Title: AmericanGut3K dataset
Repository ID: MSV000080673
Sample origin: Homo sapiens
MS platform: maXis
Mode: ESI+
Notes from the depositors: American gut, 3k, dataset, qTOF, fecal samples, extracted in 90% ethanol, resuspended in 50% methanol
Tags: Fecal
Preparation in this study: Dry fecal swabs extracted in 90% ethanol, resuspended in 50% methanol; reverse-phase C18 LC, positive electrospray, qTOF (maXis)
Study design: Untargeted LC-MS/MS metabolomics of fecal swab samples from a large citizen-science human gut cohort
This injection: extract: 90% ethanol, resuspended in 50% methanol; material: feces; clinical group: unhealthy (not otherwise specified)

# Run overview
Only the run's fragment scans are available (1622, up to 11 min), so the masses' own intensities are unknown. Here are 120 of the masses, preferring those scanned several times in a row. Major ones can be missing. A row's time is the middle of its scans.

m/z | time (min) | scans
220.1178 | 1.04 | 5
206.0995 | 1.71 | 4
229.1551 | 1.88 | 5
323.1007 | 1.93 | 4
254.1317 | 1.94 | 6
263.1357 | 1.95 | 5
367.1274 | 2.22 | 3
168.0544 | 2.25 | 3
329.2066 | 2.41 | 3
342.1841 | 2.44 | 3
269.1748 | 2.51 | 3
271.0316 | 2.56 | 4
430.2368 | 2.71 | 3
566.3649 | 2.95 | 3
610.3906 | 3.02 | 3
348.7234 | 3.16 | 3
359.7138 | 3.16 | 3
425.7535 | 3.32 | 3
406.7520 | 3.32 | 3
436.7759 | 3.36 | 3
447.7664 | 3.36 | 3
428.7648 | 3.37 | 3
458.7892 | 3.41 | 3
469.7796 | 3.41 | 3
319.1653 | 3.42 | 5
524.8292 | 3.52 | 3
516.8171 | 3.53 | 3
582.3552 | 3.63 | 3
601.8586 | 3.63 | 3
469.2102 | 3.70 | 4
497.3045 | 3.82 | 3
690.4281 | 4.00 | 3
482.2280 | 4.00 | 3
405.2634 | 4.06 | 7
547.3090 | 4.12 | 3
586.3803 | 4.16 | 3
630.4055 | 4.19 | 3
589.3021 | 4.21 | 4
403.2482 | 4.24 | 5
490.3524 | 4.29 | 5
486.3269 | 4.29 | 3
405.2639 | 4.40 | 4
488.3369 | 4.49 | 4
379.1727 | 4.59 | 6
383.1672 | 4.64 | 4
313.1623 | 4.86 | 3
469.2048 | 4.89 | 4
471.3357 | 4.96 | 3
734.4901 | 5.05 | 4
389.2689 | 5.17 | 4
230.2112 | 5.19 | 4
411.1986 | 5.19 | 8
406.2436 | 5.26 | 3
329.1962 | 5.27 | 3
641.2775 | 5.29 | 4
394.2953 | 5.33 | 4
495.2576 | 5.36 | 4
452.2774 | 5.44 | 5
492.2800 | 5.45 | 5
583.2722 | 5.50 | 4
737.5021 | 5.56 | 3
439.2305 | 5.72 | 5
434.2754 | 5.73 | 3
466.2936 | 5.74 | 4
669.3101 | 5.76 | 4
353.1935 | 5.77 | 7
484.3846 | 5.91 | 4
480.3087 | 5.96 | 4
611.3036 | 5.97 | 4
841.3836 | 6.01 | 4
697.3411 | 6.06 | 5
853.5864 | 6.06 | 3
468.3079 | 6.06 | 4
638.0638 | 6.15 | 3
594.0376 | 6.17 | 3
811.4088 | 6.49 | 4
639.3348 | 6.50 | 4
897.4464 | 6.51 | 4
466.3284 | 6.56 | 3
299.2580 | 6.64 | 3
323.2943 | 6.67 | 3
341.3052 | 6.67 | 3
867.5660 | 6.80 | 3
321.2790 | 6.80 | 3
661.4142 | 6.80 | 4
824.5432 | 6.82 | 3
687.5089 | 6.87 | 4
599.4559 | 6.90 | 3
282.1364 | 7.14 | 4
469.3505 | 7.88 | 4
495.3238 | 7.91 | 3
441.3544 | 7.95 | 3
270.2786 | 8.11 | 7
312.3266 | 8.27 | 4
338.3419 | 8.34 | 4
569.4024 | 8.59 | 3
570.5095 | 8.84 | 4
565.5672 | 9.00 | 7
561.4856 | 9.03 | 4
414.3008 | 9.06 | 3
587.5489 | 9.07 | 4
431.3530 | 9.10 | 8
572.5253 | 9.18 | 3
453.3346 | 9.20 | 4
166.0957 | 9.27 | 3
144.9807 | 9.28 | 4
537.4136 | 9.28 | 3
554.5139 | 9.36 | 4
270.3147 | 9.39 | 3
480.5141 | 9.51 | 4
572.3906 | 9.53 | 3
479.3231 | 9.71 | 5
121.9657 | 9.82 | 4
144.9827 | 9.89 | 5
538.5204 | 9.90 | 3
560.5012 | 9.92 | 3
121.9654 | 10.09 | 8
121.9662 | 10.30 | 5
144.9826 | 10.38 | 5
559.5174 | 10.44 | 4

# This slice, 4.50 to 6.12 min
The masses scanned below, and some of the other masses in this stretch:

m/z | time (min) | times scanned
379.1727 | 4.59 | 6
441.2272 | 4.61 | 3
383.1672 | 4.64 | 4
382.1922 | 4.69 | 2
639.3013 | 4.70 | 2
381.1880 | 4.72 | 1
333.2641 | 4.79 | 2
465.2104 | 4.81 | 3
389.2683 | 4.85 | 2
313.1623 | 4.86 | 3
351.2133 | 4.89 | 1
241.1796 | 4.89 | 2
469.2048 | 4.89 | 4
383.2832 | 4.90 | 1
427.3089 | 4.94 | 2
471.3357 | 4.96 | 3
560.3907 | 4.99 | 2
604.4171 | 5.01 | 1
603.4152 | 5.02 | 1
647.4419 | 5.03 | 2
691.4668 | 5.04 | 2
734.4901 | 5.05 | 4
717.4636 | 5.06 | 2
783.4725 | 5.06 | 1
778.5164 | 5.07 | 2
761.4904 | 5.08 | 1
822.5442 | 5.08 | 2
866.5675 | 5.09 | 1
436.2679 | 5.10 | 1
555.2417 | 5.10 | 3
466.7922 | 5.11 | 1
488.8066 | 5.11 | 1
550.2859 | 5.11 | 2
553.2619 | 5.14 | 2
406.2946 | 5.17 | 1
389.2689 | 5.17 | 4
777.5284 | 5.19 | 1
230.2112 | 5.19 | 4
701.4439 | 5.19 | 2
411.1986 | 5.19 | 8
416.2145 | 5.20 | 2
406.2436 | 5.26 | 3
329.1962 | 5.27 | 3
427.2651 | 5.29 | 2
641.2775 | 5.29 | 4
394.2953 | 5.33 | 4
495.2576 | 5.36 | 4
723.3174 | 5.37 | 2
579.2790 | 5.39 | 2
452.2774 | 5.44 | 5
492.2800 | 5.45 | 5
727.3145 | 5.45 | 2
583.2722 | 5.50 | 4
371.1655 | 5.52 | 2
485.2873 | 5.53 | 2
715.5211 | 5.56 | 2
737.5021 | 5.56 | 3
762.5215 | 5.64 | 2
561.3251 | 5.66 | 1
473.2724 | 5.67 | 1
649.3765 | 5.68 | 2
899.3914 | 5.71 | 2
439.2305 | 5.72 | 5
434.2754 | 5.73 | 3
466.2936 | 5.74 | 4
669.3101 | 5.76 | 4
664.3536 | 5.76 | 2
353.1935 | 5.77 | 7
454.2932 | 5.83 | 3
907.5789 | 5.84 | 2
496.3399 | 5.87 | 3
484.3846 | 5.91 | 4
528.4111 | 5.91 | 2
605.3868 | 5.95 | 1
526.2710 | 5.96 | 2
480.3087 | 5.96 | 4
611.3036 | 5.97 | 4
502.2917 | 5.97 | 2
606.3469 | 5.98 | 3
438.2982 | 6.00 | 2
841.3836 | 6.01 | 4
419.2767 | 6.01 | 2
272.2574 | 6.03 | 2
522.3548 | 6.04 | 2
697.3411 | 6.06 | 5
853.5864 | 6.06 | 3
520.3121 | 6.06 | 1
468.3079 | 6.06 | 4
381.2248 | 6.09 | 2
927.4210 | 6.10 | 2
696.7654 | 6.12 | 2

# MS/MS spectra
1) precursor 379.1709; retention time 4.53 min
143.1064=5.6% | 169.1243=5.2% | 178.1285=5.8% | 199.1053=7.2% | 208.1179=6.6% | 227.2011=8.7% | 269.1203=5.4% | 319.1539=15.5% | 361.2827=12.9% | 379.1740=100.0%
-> The ion is C18H28NaO7+. A better scan would help confirm this.

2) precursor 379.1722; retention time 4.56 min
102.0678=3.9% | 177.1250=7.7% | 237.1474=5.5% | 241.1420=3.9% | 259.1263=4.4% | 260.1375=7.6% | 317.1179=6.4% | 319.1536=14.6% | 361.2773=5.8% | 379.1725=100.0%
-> Best ion formula, uncertain: C18H28NaO7+.

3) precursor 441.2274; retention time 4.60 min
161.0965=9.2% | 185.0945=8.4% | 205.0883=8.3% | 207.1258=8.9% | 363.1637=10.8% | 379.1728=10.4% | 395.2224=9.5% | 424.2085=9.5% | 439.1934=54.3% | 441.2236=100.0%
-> Best ion formula, uncertain: C26H33O6+. A better scan would help confirm this.

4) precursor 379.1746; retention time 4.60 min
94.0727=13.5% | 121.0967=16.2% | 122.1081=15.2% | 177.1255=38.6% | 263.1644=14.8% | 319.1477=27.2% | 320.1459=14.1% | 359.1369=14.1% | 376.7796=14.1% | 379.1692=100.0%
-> Low-mass fragments fit 121.0967 C4H13N2O2+.

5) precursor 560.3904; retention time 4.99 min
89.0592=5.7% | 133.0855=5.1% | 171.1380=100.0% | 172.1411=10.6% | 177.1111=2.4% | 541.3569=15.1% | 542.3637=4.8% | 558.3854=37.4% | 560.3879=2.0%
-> Low-mass fragments fit 171.1380 C10H19O2+, 89.0592 C4H9O2+.

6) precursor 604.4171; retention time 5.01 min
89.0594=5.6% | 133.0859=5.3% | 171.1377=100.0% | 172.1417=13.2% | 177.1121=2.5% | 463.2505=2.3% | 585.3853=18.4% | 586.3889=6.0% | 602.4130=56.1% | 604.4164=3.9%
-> Low-mass fragments fit 133.0859 C6H13O3+, 89.0594 C4H9O2+.

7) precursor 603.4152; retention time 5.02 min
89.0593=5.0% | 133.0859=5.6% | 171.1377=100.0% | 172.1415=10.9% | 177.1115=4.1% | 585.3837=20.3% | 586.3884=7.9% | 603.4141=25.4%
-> Formula candidates: C38H55N2O4+, score 0.72. Low-mass fragments fit 133.0859 C6H13O3+, 89.0593 C4H9O2+.

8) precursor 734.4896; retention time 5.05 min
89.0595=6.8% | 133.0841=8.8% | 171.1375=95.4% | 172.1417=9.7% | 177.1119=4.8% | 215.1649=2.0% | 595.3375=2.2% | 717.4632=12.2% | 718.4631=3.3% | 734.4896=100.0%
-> Likely CCCCCCCC(=O)OCCOCCOCCOCCOCCOCCOCCOCCOCCOCCOCCOCCOCCO (C34H68O15, [M+NH4]+). Confidence 0.74.
Structure candidates for C34H68O15 [M+NH4]+, most likely first: CCCCCCCC(=O)OCCOCCOCCOCCOCCOCCOCCOCCOCCOCCOCCOCCOCCO (0.74) | CCCCC(CC)C(=O)OCCOCCOCCOCCOCCOCCOCCOCCOCCOCCOCCOCCOCCO (0.04) | other (0.22)
Peaks: 734.4896 C34H72NO15+ (precursor) | 717.4632 C34H69O15+ | 177.1119 C8H17O4+ from *CCOCCOCCOCCO | 171.1375 C10H19O2+ from *CCOC(=O)CCCCCCC | 89.0595 C4H9O2+ from *CCOCCO

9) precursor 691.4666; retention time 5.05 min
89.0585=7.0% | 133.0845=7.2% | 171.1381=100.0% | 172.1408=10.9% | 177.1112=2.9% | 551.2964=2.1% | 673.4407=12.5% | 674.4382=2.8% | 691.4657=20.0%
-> Tentatively CCCCCCCC(=O)OCCOCCOCCOCCOCCOCCOCCOCCOCCOCCOCCOCCO (C32H64O14, [M+NH4]+). What was isolated is the M+1 isotope of that ion. Confidence 0.58.

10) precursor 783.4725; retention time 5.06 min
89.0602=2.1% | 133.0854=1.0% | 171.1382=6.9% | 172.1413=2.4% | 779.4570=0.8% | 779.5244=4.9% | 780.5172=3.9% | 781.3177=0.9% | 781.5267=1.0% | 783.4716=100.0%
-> Tentatively CCCCCCCC(=O)OCCOCCOCCOCCOCCOCCOCCOCCOCCOCCOCCOCCOCCOCCO (C36H72O16, [M+Na]+).

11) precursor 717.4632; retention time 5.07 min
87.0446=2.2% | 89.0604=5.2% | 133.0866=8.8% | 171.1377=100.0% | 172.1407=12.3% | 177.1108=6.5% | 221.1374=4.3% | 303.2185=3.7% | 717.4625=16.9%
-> Comes out with scan 8, and the two masses fit one molecule, C34H68O15, as [M+NH4]+ there and [M+H]+ here. Likely CCCCCCCC(=O)OCCOCCOCCOCCOCCOCCOCCOCCOCCOCCOCCOCCOCCO (C34H68O15, [M+H]+). Confidence 0.74. Class: Fatty Acyls.
Structure candidates for C34H68O15 [M+H]+, most likely first: CCCCCCCC(=O)OCCOCCOCCOCCOCCOCCOCCOCCOCCOCCOCCOCCOCCO (0.74) | other (0.26)
Peaks: 717.4625 C34H69O15+ (precursor) | 221.1374 C10H21O5+ from *CCOCCOCCOCCOCCO | 177.1108 C8H17O4+ from *CCOCCOCCOCCO | 171.1377 C10H19O2+ from *CCOC(=O)CCCCCCC | 133.0866 C6H13O3+ from *CCOCCOCCO | 89.0604 C4H9O2+ from *CCOCCO

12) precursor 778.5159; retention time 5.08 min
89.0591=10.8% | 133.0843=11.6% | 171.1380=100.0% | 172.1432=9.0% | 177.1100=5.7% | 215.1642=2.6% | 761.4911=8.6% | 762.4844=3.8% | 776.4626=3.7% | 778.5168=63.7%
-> Appears at about the same time as scan 10, and together they fit one molecule, C36H72O16, as [M+Na]+ there and [M+NH4]+ here. Likely CCCCCCCC(=O)OCCOCCOCCOCCOCCOCCOCCOCCOCCOCCOCCOCCOCCOCCO (C36H72O16, [M+NH4]+). Confidence 0.71. Class: Fatty Acyls.
Structure candidates for C36H72O16 [M+NH4]+, most likely first: CCCCCCCC(=O)OCCOCCOCCOCCOCCOCCOCCOCCOCCOCCOCCOCCOCCOCCO (0.71) | CCCCC(CC)C(=O)OCCOCCOCCOCCOCCOCCOCCOCCOCCOCCOCCOCCOCCOCCO (0.04) | other (0.25)
Peaks: 778.5168 C36H76NO16+ (precursor) | 761.4911 C36H73O16+ | 171.1380 C10H19O2+ from *CCOC(=O)CCCCCCC | 89.0591 C4H9O2+ from *CCOCCO

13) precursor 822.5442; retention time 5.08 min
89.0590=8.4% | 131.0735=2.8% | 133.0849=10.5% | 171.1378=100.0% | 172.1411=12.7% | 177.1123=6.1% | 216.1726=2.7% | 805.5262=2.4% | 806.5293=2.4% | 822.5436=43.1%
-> Likely CCCCCCCC(=O)OCCOCCOCCOCCOCCOCCOCCOCCOCCOCCOCCOCCOCCOCCOCCO (C38H76O17, [M+NH4]+). Confidence 0.71.
Structure candidates for C38H76O17 [M+NH4]+, most likely first: CCCCCCCC(=O)OCCOCCOCCOCCOCCOCCOCCOCCOCCOCCOCCOCCOCCOCCOCCO (0.71) | CCCCC(CC)C(=O)OCCOCCOCCOCCOCCOCCOCCOCCOCCOCCOCCOCCOCCOCCOCCO (0.04) | other (0.25)
Peaks: 822.5436 C38H80NO17+ (precursor) | 177.1123 C8H17O4+ from *CCOCCOCCOCCO | 171.1378 C10H19O2+ from *CCOC(=O)CCCCCCC | 133.0849 C6H13O3+ from *CCOCCOCCO | 89.0590 C4H9O2+ from *CCOCCO

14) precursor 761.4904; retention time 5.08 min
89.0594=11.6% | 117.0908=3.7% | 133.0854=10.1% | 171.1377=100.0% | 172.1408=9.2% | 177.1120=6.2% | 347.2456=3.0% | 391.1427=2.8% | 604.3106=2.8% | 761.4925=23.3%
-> Appears at about the same time as scan 12, and together they fit one molecule, C36H72O16, as [M+NH4]+ there and [M+H]+ here. Tentatively CCCCCCCC(=O)OCCOCCOCCOCCOCCOCCOCCOCCOCCOCCOCCOCCOCCOCCO (C36H72O16, [M+H]+). Confidence 0.66. Class: Fatty Acyls.
Structure candidates for C36H72O16 [M+H]+, most likely first: CCCCCCCC(=O)OCCOCCOCCOCCOCCOCCOCCOCCOCCOCCOCCOCCOCCOCCO (0.66) | CCCCC(CC)C(=O)OCCOCCOCCOCCOCCOCCOCCOCCOCCOCCOCCOCCOCCOCCO (0.06) | other (0.28)
Peaks: 761.4925 C36H73O16+ (precursor) | 177.1120 C8H17O4+ | 171.1377 C10H19O2+ | 133.0854 C6H13O3+ | 89.0594 C4H9O2+

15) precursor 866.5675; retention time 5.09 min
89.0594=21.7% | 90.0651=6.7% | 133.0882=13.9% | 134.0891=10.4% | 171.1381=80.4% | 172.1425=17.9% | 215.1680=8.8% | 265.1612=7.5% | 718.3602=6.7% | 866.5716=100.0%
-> Tentatively CCCCCCCC(=O)OCCOCCOCCOCCOCCOCCOCCOCCOCCOCCOCCOCCOCCOCCOCCOCCO (C40H80O18, [M+NH4]+). A better scan would help confirm this. Confidence 0.68.
Structure candidates for C40H80O18 [M+NH4]+, most likely first: CCCCCCCC(=O)OCCOCCOCCOCCOCCOCCOCCOCCOCCOCCOCCOCCOCCOCCOCCOCCO (0.68) | other (0.32)
Peaks: 866.5716 C40H84NO18+ (precursor) | 171.1381 C10H19O2+ | 89.0594 C4H9O2+

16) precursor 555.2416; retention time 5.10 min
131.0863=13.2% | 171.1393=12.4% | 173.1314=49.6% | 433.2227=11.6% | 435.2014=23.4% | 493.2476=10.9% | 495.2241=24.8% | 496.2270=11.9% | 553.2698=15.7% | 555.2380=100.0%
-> Best ion formula, uncertain: C25H40NaO12+. This ion alone may not settle the call. Confidence 0.76.
Peaks: 555.2380 C25H40NaO12+ (precursor) | 495.2241 C25H35O10+ | 435.2014 C23H31O8+ | 433.2227 C24H33O7+ | 173.1314 C13H17+

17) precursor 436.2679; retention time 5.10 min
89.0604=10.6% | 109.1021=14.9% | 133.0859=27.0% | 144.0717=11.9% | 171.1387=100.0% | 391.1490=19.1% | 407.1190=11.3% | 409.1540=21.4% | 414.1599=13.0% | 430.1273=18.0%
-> Best ion formula, uncertain: C24H38NO6+.

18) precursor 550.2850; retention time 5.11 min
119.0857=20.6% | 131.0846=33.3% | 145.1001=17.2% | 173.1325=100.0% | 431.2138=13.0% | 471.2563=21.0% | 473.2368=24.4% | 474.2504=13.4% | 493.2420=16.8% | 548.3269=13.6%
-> Best ion formula, uncertain: C25H44NO12+. Confidence 0.60.
Peaks: 474.2504 C19H40NO12+ | 473.2368 C23H37O10+ | 471.2563 C24H39O9+ | 173.1325 C13H17+ | 145.1001 C11H13+ | 131.0846 C10H11+ | 119.0857 C9H11+

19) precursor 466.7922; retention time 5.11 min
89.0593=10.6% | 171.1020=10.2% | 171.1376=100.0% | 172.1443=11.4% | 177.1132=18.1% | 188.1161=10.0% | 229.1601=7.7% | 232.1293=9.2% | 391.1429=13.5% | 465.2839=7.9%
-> Low-mass fragments fit 171.1020 C9H15O3+, 89.0593 C4H9O2+.

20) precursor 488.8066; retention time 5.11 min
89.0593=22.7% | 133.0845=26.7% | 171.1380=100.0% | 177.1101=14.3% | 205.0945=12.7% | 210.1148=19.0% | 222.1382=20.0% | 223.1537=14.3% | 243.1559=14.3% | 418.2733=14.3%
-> Low-mass fragments fit 171.1380 C10H19O2+, 89.0593 C4H9O2+.

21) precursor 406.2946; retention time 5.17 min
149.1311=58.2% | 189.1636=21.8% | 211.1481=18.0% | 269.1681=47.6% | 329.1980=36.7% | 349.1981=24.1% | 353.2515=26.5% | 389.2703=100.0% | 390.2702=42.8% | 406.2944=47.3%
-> The ion is C24H40NO4+.

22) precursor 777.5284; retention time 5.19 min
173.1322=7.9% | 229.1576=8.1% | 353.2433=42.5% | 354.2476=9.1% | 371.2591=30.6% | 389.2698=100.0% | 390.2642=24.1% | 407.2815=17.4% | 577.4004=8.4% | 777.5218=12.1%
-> Best ion formula, uncertain: C48H73O8+. Confidence 0.89.
Peaks: 777.5218 C48H73O8+ (precursor) | 389.2698 C24H37O4+ | 371.2591 C24H35O3+ | 229.1576 C16H21O+ | 173.1322 C13H17+

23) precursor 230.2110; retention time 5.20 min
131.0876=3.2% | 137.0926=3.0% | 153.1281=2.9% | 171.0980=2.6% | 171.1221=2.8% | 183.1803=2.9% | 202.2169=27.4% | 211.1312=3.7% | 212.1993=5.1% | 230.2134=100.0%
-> Formula candidates: C13H28NO2+, score 0.84. If right, neutral C13H27NO2, [M+H]+. If C13H28NO2+: assigned product ions: 212.1993 C13H26NO+, 202.2169 C12H28NO+, 153.1281 C10H17O+. Precursor loses H2O to 212.1993.

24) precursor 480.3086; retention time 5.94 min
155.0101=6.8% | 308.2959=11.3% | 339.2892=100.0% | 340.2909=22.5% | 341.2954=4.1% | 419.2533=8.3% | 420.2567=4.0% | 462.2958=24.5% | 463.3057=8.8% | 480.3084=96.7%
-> lysophosphatidylethanolamine; LPE 18:1; C23H46NO7P; [M+H]+. Double-bond position and branching are not determined.
Peaks: 462.2958 C23H45NO6P+ | 419.2533 C21H40O6P+ | 339.2892 C21H39O3+ | 308.2959 C20H38NO+ | 155.0101 C3H8O5P+

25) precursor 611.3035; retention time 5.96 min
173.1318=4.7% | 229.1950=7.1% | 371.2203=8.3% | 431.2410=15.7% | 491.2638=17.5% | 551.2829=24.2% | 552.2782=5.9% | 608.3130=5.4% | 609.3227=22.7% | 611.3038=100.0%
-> Best ion formula, uncertain: C29H48NaO12+. A better scan would help confirm this. Confidence 0.88.
Peaks: 611.3038 C29H48NaO12+ (precursor) | 491.2638 C27H39O8+ | 431.2410 C23H36NaO6+ | 371.2203 C21H32NaO4+ | 229.1950 C17H25+ | 173.1318 C13H17+

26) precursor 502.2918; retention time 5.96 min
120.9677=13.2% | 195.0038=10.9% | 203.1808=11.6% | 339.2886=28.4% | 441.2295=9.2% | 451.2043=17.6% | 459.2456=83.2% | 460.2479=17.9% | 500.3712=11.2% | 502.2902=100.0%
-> Comes out with scan 24, and together they fit one molecule, C23H46NO7P, as [M+H]+ there and [M+Na]+ here. Likely the lipid LPE 18:1 (C23H46NO7P, [M+Na]+). Confidence 0.75.
Peaks: 502.2902 C23H46NNaO7P+ (precursor) | 459.2456 C21H41NaO7P+ | 339.2886 C21H39O3+ | 120.9677 C2H2O4P+

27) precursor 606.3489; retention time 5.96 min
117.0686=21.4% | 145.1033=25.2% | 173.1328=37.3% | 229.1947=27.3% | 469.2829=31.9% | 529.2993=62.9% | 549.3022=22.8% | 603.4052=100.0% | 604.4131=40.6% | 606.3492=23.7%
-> Best ion formula, uncertain: C29H52NO12+. A better scan would help confirm this.

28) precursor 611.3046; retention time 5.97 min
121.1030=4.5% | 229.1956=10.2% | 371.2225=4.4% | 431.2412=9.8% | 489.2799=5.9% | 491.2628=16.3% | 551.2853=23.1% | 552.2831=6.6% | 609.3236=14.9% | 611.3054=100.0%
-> Best ion formula, uncertain: C29H48NaO12+. A better scan would help confirm this. Confidence 0.88.
Peaks: 611.3054 C29H48NaO12+ (precursor) | 551.2853 C29H43O10+ | 489.2799 C26H42NaO7+ | 431.2412 C23H36NaO6+ | 229.1956 C17H25+

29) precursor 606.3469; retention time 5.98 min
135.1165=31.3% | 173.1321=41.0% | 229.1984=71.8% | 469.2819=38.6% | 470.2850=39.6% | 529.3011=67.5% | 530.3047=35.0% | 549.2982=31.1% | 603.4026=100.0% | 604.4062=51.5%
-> Best ion formula, uncertain: C29H52NO12+. A better scan would help confirm this.

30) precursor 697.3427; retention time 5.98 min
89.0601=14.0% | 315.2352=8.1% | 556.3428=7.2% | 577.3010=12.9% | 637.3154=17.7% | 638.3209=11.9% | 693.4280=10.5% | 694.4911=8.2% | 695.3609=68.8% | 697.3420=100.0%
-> Best ion formula, uncertain: C33H54NaO14+. A better scan would help confirm this.

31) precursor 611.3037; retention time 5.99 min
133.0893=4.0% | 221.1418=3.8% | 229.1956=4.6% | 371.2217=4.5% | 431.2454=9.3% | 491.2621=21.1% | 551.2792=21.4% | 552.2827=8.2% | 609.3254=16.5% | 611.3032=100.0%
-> Likely formula C29H48O12 ([M+Na]+, ion C29H48NaO12+). A better scan would help confirm this. Confidence 0.79.
Peaks: 611.3032 C29H48NaO12+ (precursor) | 551.2792 C27H44NaO10+ | 431.2454 C18H39O11+ | 229.1956 C17H25+

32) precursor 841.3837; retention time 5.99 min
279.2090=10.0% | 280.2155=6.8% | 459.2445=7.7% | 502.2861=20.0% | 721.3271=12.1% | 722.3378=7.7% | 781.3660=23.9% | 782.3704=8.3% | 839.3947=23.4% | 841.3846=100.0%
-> Best ion formula, uncertain: C41H54N8NaO10+. A better scan would help confirm this. Confidence 0.79.

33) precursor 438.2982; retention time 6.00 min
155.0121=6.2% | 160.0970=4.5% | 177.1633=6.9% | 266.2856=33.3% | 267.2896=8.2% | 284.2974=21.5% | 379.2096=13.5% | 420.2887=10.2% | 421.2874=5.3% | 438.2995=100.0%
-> The ion is C21H45NO6P+. A better scan would help confirm this.

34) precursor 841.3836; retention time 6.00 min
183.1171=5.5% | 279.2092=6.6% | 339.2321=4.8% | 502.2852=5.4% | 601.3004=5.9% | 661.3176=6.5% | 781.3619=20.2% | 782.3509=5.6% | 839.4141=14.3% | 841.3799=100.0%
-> Best ion formula, uncertain: C41H54N8NaO10+. A better scan would help confirm this. Confidence 0.79.
Peaks: 841.3799 C41H54N8NaO10+ (precursor) | 781.3619 C39H50N8NaO8+ | 183.1171 C14H15+

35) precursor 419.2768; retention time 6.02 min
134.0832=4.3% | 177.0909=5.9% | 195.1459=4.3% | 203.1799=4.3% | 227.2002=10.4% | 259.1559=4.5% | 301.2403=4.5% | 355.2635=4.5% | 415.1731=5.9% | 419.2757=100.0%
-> Best ion formula, uncertain: C25H39O5+. A better scan would help confirm this.

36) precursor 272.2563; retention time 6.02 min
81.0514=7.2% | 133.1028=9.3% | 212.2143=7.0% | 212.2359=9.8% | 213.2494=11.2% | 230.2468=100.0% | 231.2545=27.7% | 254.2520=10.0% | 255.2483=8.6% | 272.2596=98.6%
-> The ion is C16H34NO2+. A better scan would help confirm this. Confidence 0.97.
Structure candidates for C16H30O2 [M+NH4]+, most likely first: Dodecyl methacrylate, C=C(C)C(=O)OCCCCCCCCCCCC (0.16) | other (0.84)
Peaks: 272.2596 C16H34NO2+ (precursor) | 230.2468 C14H32NO+ | 212.2359 C14H30N+

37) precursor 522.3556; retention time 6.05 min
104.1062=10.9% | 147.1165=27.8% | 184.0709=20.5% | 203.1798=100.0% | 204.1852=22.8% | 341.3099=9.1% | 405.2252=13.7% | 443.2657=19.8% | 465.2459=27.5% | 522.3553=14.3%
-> The ion is C26H53NO7P+. A better scan would help confirm this. Confidence 0.96.
Peaks: 522.3553 C26H53NO7P+ (precursor) | 203.1798 C15H23+ | 147.1165 C11H15+ | 104.1062 C5H14NO+

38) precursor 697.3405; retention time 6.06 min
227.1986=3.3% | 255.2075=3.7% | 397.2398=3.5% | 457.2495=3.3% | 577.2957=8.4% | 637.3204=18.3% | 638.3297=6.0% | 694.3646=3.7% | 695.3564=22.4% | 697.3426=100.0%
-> Best ion formula, uncertain: C33H54NaO14+. A better scan would help confirm this. Confidence 0.81.
Peaks: 697.3426 C33H54NaO14+ (precursor) | 397.2398 C18H37O9+ | 227.1986 C14H27O2+

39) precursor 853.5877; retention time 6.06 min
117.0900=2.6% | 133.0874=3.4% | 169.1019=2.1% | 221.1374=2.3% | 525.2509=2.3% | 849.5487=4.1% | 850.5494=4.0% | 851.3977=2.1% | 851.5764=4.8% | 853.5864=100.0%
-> Best ion formula, uncertain: C42H86NaO15+. This ion alone may not settle the call.

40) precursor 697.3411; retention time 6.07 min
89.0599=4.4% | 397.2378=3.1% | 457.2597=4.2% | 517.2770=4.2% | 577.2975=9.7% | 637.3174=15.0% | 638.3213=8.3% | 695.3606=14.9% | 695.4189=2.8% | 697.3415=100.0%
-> Best ion formula, uncertain: C33H54NaO14+. A better scan would help confirm this. Confidence 0.81.
Peaks: 697.3415 C33H54NaO14+ (precursor) | 637.3174 C31H50NaO12+ | 517.2770 C27H42NaO8+ | 89.0599 C4H9O2+

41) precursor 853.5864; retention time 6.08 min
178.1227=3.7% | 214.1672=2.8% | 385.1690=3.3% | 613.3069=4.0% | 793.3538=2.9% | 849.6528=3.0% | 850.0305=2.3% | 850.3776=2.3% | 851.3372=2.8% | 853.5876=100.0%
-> Best ion formula, uncertain: C42H86NaO15+. This ion alone may not settle the call.

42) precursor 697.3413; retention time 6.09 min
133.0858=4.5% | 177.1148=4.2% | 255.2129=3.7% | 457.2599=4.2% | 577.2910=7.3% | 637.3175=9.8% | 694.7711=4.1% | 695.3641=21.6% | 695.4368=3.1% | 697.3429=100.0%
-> Best ion formula, uncertain: C33H54NaO14+. A better scan would help confirm this.

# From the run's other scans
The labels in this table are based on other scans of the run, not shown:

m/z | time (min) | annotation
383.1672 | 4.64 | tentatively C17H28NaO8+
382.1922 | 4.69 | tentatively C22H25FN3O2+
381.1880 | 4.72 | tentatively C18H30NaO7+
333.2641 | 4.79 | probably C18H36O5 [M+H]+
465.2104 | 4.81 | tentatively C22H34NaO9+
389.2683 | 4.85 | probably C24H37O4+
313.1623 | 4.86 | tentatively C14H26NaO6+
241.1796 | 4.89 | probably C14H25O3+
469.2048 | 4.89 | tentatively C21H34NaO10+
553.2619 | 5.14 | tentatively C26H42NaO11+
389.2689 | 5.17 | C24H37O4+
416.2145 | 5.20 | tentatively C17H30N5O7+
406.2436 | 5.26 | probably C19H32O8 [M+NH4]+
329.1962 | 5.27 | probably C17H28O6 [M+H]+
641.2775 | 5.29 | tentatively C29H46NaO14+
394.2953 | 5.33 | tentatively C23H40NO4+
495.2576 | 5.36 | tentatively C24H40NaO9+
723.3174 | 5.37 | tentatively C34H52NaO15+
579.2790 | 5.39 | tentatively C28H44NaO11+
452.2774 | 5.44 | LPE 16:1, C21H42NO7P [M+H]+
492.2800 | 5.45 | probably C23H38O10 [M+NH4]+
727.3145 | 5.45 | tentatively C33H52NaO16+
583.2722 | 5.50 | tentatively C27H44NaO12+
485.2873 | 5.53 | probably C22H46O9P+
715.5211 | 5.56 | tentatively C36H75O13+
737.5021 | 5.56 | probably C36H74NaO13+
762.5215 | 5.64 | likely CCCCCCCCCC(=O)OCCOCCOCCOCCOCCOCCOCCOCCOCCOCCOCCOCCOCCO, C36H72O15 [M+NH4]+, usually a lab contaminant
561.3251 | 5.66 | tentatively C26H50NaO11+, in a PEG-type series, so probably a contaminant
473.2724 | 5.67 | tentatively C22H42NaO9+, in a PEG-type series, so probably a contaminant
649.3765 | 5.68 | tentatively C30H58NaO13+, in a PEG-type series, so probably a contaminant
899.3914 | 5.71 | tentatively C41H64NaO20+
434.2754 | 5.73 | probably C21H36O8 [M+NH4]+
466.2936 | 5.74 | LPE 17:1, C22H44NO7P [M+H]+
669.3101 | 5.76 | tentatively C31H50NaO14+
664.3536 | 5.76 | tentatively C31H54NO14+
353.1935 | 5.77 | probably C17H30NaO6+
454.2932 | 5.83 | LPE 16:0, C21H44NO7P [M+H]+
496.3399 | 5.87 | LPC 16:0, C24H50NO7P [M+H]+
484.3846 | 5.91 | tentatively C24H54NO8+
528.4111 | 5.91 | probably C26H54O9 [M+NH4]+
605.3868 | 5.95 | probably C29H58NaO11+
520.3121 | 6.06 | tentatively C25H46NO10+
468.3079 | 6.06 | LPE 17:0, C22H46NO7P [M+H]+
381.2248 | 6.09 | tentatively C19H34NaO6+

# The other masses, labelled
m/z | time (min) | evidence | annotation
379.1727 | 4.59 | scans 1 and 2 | probably C18H28NaO7+
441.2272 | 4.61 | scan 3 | tentatively C26H33O6+
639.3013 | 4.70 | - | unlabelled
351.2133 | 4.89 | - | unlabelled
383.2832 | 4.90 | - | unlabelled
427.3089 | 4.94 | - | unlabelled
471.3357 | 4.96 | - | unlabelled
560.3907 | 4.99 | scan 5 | unlabelled
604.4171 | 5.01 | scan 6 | unlabelled
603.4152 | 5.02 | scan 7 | unlabelled
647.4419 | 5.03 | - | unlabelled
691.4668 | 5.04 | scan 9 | perhaps an isotope peak of C32H68NO14+
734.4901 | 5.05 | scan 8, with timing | probably [M+NH4]+ of the molecule that gives 717.4636 (C34H68O15), usually a lab contaminant
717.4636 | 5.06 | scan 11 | likely CCCCCCCC(=O)OCCOCCOCCOCCOCCOCCOCCOCCOCCOCCOCCOCCOCCO, C34H68O15 [M+H]+, usually a lab contaminant
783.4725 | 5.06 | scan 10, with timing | probably [M+Na]+ of the molecule that gives 778.5164 (C36H72O16), usually a lab contaminant
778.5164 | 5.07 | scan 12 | likely CCCCCCCC(=O)OCCOCCOCCOCCOCCOCCOCCOCCOCCOCCOCCOCCOCCOCCO, C36H72O16 [M+NH4]+, usually a lab contaminant
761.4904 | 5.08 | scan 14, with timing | probably [M+H]+ of the molecule that gives 778.5164 (C36H72O16), usually a lab contaminant
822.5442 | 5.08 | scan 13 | likely CCCCCCCC(=O)OCCOCCOCCOCCOCCOCCOCCOCCOCCOCCOCCOCCOCCOCCOCCO, C38H76O17 [M+NH4]+, usually a lab contaminant
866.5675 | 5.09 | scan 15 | tentatively CCCCCCCC(=O)OCCOCCOCCOCCOCCOCCOCCOCCOCCOCCOCCOCCOCCOCCOCCOCCO, C40H80O18 [M+NH4]+, usually a lab contaminant
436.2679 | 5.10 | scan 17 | tentatively C24H38NO6+
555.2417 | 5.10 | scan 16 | tentatively C25H40NaO12+
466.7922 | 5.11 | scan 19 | unlabelled
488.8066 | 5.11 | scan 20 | unlabelled
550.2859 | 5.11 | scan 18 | tentatively C25H44NO12+
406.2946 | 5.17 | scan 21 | probably C24H40NO4+
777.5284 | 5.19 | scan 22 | tentatively C48H73O8+
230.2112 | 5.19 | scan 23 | unlabelled
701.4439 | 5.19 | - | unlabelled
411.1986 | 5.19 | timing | probably [M+Na]+ of the molecule that gives 406.2436 (C19H32O8)
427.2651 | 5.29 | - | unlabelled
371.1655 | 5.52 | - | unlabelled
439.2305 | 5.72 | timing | probably [M+Na]+ of the molecule that gives 434.2754 (C21H36O8)
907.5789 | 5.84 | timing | probably [2M+H]+ of the molecule that gives 454.2932 (LPE 16:0)
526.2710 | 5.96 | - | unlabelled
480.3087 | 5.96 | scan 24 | LPE 18:1, C23H46NO7P [M+H]+
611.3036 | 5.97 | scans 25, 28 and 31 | probably C29H48O12 [M+Na]+
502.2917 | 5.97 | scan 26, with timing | probably [M+Na]+ of the molecule that gives 480.3087 (LPE 18:1)
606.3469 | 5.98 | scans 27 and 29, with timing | probably [M+NH4]+ of the molecule that gives 611.3036 (C29H48O12)
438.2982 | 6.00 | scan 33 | probably C21H45NO6P+
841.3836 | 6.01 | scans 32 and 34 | tentatively C41H54N8NaO10+
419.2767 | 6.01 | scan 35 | tentatively C25H39O5+
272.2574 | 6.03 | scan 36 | probably C16H34NO2+
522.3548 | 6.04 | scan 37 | probably C26H53NO7P+
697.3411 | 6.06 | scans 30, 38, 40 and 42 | tentatively C33H54NaO14+
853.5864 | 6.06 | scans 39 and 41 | tentatively C42H86NaO15+
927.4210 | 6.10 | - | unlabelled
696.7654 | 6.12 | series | likely a PEG-type polymer or detergent, one of a series with steps of C2H4O

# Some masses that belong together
- At 5.06 min, 2 masses probably come from one molecule, likely CCCCCCCC(=O)OCCOCCOCCOCCOCCOCCOCCOCCOCCOCCOCCOCCOCCO (C34H68O15), usually a lab contaminant: 717.4636 [M+H]+ and 734.4901 [M+NH4]+.
- At 5.07 min, 3 masses probably come from one molecule, likely CCCCCCCC(=O)OCCOCCOCCOCCOCCOCCOCCOCCOCCOCCOCCOCCOCCOCCO (C36H72O16), usually a lab contaminant: 778.5164 [M+NH4]+, 761.4904 [M+H]+ and 783.4725 [M+Na]+.
- At 5.26 min, 2 masses probably come from one molecule, C19H32O8: 406.2436 [M+NH4]+ and 411.1986 [M+Na]+.
- At 5.73 min, 2 masses probably come from one molecule, C21H36O8: 434.2754 [M+NH4]+ and 439.2305 [M+Na]+.
- At 5.83 min, 2 masses probably come from one molecule, LPE 16:0 (C21H44NO7P): 454.2932 [M+H]+ and 907.5789 [2M+H]+.
- At 5.96 min, 2 masses probably come from one molecule, LPE 18:1 (C23H46NO7P): 480.3087 [M+H]+ and 502.2917 [M+Na]+.
- At 5.97 min, 2 masses probably come from one molecule, C29H48O12: 611.3036 [M+Na]+ and 606.3469 [M+NH4]+.